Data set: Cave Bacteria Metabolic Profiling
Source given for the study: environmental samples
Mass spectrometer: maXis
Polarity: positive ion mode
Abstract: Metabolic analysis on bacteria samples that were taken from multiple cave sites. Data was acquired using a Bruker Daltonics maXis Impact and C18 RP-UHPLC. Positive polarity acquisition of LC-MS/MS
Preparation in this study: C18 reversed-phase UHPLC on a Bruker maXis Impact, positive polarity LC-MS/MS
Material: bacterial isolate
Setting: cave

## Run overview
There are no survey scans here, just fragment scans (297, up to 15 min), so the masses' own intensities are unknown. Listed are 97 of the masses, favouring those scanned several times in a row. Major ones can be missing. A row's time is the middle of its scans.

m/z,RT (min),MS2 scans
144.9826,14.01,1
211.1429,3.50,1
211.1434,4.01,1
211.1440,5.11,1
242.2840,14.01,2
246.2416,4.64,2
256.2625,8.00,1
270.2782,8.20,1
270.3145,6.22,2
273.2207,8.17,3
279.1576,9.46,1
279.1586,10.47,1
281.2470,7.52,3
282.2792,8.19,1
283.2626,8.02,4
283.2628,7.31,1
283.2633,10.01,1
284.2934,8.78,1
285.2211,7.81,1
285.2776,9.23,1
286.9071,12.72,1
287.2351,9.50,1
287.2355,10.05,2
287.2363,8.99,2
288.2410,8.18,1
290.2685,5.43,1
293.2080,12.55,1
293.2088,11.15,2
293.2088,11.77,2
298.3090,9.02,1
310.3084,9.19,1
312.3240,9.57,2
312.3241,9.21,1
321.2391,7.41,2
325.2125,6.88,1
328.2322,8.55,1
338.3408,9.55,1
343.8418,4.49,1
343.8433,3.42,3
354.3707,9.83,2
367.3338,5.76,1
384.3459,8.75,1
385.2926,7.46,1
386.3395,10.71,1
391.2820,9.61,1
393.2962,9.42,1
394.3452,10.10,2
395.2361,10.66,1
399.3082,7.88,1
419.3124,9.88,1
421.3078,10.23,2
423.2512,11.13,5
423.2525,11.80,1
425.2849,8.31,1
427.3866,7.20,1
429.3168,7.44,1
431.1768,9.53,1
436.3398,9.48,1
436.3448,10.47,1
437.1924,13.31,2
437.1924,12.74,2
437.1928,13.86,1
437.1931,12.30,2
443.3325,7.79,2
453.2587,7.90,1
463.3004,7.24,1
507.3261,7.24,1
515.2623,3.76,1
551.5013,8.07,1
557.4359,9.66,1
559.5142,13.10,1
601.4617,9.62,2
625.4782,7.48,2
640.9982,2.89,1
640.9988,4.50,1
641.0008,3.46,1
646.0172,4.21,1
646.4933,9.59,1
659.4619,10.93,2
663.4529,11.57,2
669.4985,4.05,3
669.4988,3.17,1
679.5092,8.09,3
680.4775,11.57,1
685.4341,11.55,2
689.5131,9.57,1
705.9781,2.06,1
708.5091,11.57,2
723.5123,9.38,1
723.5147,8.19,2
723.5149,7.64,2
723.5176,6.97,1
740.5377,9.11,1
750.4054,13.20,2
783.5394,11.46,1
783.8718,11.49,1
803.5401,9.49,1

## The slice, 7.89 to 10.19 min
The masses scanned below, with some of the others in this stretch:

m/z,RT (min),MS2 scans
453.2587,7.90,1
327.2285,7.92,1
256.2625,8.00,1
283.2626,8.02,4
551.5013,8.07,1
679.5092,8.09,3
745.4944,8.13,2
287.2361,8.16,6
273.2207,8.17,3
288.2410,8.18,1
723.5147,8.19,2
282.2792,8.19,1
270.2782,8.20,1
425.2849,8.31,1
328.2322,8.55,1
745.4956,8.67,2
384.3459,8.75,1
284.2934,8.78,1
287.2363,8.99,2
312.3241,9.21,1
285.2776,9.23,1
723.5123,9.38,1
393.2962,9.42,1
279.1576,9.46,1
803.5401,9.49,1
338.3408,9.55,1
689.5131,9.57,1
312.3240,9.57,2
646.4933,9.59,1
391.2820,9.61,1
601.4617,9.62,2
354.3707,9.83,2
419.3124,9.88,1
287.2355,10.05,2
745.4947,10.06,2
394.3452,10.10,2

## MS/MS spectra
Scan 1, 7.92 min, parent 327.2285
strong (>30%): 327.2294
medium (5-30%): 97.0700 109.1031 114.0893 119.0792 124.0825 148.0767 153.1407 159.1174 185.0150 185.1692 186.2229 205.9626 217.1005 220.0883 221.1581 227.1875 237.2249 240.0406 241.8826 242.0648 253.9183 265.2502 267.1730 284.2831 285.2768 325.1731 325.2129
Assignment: Composition C20H32NaO2+; not identified further. Another ion of the same compound would help confirm this.

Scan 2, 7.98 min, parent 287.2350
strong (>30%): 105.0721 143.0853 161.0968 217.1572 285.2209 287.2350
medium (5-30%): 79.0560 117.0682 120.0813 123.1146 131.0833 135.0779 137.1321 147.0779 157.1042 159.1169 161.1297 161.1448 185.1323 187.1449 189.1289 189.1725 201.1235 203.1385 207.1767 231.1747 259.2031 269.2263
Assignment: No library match. Candidate ion formulas, none certain: C20H31O+, score 0.74. Assuming C20H31O+: assigned ions: 269.2263 C20H29+, 259.2031 C18H27O+, 231.1747 C16H23O+, 217.1572 C15H21O+, 207.1767 C14H23O+, 189.1289 C13H17O+, 185.1323 C14H17+, 161.0968 C11H13O+, 159.1169 C12H15+, 143.0853 C11H11+, 137.1321 C10H17+, 117.0682 C9H9+, 79.0560 C6H7+. Precursor loses H2O to 269.2263, C2H4 to 259.2031, C4H8 to 231.1747.

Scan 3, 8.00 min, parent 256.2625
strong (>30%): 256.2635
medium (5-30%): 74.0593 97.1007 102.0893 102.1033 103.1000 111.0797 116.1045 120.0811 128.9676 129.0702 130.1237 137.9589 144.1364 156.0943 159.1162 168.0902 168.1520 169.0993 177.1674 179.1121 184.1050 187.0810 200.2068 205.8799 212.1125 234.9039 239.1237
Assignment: Ion formula probably C16H34NO+. A better scan would help confirm this.

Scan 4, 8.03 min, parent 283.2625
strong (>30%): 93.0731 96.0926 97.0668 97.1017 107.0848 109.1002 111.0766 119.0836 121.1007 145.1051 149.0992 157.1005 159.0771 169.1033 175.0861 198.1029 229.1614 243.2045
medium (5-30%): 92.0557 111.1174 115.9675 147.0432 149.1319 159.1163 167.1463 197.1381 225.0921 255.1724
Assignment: Ion formula probably C18H35O2+. Much of the strong signal is not assigned to this ion.

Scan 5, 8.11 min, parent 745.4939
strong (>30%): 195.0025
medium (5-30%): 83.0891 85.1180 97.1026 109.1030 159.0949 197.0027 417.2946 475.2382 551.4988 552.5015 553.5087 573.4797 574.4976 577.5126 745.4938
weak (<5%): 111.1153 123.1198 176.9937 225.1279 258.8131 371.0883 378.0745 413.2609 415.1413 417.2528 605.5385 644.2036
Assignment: Ion formula probably C38H75NaO10P+. (p = 0.59).
Fragment ions: 745.4938 = C38H75NaO10P+ (precursor); 475.2382 = C21H41NaO8P+; 195.0025 = C3H9NaO6P+; 109.1030 = C8H13+; 97.1026 = C7H13+

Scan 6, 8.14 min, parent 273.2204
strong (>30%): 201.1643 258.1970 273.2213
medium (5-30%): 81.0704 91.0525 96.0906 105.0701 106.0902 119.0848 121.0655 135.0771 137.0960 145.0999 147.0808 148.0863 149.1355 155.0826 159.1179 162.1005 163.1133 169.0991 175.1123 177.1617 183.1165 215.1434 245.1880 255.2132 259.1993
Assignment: Ion formula probably C19H29O+. (p = 0.86).
Fragment ions: 273.2213 = C19H29O+ (precursor); 255.2132 = C19H27+ (H2O lost); 245.1880 = C17H25O+ (C2H4 lost); 215.1434 = C15H19O+ (C4H10 lost); 201.1643 = C15H21+ (C4H8O lost); 175.1123 = C12H15O+ (C7H14 lost); 163.1133 = C11H15O+ (C8H14 lost); 159.1179 = C12H15+ (C7H14O lost); 147.0808 = C10H11O+ (C9H18 lost); 145.0999 = C11H13+ (C8H16O lost); 137.0960 = C9H13O+ (C10H16 lost); 121.0655 = C8H9O+ (C11H20 lost); 119.0848 = C9H11+ (C10H18O lost); 105.0701 = C8H9+ (C11H20O lost); 91.0525 = C7H7+ (C12H22O lost); 81.0704 = C6H9+ (C13H20O lost)

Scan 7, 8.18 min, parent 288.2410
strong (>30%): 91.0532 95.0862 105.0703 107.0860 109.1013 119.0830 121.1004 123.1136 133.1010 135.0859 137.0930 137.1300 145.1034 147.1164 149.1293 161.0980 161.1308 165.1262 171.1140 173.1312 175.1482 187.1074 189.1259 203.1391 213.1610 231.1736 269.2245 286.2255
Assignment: Ion formula probably C20H31O+. The selected precursor is its M+1 isotope peak. (p = 0.84)

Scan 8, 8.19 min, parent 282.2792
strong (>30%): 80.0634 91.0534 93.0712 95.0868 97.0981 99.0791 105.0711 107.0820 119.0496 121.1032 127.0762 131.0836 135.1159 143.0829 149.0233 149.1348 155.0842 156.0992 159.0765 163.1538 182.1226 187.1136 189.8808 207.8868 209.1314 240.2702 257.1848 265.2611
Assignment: Ion formula probably C18H36NO+. A better scan would help confirm this. Much of the strong signal is not assigned to this ion.

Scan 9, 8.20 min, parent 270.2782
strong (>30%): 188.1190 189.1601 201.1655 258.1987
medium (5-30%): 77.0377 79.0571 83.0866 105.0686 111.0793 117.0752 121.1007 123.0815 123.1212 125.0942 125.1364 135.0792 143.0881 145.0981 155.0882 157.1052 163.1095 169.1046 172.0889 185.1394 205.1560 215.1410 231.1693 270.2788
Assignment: Ion formula probably C17H36NO+. A better scan would help confirm this. Much of the strong signal is not assigned to this ion.

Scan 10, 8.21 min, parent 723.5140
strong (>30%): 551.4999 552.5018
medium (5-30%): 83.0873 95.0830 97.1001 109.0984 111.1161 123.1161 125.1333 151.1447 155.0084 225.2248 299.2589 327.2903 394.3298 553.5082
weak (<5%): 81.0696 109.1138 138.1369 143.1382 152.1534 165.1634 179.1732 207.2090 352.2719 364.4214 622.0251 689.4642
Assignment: Ion formula probably C38H76O10P+. (p = 0.68).
Fragment ions: 327.2903 = C20H39O3+; 299.2589 = C18H35O3+; 207.2090 = C15H27+; 165.1634 = C12H21+; 125.1333 = C9H17+; 123.1161 = C9H15+; 111.1161 = C8H15+; 97.1001 = C7H13+; 83.0873 = C6H11+

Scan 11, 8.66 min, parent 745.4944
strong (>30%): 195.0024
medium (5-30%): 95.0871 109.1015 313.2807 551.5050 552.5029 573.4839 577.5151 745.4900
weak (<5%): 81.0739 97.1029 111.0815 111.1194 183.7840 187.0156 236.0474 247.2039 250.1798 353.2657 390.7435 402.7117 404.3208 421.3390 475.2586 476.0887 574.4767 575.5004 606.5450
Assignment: Ion formula probably C38H75NaO10P+. (p = 0.80).
Fragment ions: 195.0024 = C3H9NaO6P+; 109.1015 = C8H13+; 95.0871 = C7H11+

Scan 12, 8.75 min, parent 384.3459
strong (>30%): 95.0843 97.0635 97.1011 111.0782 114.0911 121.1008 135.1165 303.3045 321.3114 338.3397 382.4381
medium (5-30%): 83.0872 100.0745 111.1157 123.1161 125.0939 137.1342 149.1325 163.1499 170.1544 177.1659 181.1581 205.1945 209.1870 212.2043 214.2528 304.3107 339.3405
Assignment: Ion formula probably C23H46NO3+. (p = 0.82).
Fragment ions: 338.3397 = C22H44NO+ (CH2O2 lost); 303.3045 = C22H39+; 214.2528 = C14H32N+ (C9H14O3 lost); 205.1945 = C15H25+; 181.1581 = C12H21O+; 177.1659 = C13H21+; 170.1544 = C10H20NO+; 163.1499 = C12H19+; 149.1325 = C11H17+; 137.1342 = C10H17+; 135.1165 = C10H15+; 123.1161 = C9H15+; 121.1008 = C9H13+; 114.0911 = C6H12NO+; 111.1157 = C8H15+; 100.0745 = C5H10NO+; 97.1011 = C7H13+; 97.0635 = C6H9O+; 95.0843 = C7H11+; 83.0872 = C6H11+

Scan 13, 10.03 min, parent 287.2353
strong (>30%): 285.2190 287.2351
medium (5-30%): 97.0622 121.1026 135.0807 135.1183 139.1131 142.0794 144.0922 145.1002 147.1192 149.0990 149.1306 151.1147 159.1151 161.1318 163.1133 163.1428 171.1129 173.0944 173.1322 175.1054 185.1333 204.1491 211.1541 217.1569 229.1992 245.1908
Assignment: Ion formula probably C20H31O+. (p = 0.86).
Fragment ions: 287.2351 = C20H31O+ (precursor); 245.1908 = C17H25O+ (C3H6 lost); 217.1569 = C15H21O+ (C5H10 lost); 185.1333 = C14H17+ (C6H14O lost); 173.1322 = C13H17+ (C7H14O lost); 173.0944 = C12H13O+ (C8H18 lost); 163.1133 = C11H15O+ (C9H16 lost); 161.1318 = C12H17+ (C8H14O lost); 159.1151 = C12H15+ (C8H16O lost); 145.1002 = C11H13+ (C9H18O lost); 139.1131 = C9H15O+ (C11H16 lost); 135.1183 = C10H15+ (C10H16O lost); 135.0807 = C9H11O+ (C11H20 lost); 121.1026 = C9H13+ (C11H18O lost)
Possible structures for C20H30O [M+H]+ (probability): 0.06 Abietal, CC(C)C1=CC2=CCC3C(C)(C=O)CCCC3(C)C2CC1; 0.04 CC1CC2C3CCC(=O)C3(C)CCC2C2(C)CCCC=C12; 0.04 CC1CC(=O)C2(C)CCC3C(CC=C4CCCCC43C)C12; 0.86 other

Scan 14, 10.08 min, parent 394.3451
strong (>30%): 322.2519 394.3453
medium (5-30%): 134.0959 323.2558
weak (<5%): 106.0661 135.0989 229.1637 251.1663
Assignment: Tentatively DODPA, CC(C)(C)CC(C)(C)c1ccc(Nc2ccc(C(C)(C)CC(C)(C)C)cc2)cc1 (C28H43N, [M+H]+). A better scan would help confirm this. (p = 0.59).
Fragment ions: 394.3453 = C28H44N+ (precursor); 322.2519 = C23H32N+ (C5H12 lost); 134.0959 = C9H12N+; 106.0661 = C7H8N+
Possible structures for C28H43N [M+H]+ (probability): 0.59 DODPA, CC(C)(C)CC(C)(C)c1ccc(Nc2ccc(C(C)(C)CC(C)(C)C)cc2)cc1; 0.06 CCC(C)CC(C)(C)c1ccc(Nc2ccc(C(C)(C)CC(C)(C)C)cc2)cc1; 0.35 other

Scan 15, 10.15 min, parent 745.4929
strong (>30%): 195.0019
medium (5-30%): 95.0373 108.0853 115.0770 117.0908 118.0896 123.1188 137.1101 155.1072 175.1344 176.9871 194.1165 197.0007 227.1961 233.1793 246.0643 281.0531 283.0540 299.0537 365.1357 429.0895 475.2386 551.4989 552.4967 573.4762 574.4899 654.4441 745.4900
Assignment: Ion formula probably C38H75NaO10P+.
Fragment ions: 475.2386 = C21H41NaO8P+; 195.0019 = C3H9NaO6P+; 175.1344 = C9H19O3+; 155.1072 = C9H15O2+; 123.1188 = C9H15+; 117.0908 = C6H13O2+; 115.0770 = C6H11O2+

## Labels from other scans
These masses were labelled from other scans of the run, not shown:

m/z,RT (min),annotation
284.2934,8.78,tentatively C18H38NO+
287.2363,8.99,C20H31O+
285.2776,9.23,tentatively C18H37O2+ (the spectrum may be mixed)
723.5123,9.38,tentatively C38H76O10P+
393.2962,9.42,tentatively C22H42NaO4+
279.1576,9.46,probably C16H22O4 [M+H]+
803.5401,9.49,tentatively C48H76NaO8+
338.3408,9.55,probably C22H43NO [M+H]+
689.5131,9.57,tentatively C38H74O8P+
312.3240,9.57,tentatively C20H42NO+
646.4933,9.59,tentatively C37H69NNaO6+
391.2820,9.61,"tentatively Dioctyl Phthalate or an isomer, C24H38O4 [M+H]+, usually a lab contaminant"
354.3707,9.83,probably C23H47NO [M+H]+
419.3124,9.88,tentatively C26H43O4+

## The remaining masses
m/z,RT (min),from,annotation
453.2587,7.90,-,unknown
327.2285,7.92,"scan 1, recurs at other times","probably C20H32NaO2+ (perhaps background, or a peak's tail)"
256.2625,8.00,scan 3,tentatively C16H34NO+
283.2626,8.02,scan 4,tentatively C18H35O2+ (the spectrum may be mixed)
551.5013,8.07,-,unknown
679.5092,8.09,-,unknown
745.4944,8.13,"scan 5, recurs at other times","tentatively C38H75NaO10P+ (perhaps background, or a peak's tail)"
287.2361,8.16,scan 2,unknown
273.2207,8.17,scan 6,tentatively C19H29O+
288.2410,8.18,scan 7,perhaps an isotope peak of C20H31O+
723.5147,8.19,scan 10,tentatively C38H76O10P+
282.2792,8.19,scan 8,tentatively C18H36NO+ (the spectrum may be mixed)
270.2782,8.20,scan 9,tentatively C17H36NO+ (the spectrum may be mixed)
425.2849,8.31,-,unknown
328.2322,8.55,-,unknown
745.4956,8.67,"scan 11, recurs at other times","tentatively C38H75NaO10P+ (perhaps background, or a peak's tail)"
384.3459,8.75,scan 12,tentatively C23H46NO3+
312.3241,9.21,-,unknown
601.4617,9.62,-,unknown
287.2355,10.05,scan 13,tentatively C20H31O+
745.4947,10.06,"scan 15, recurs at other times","tentatively C38H75NaO10P+ (perhaps background, or a peak's tail)"
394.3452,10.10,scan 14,"tentatively DODPA, C28H43N [M+H]+, usually a lab contaminant"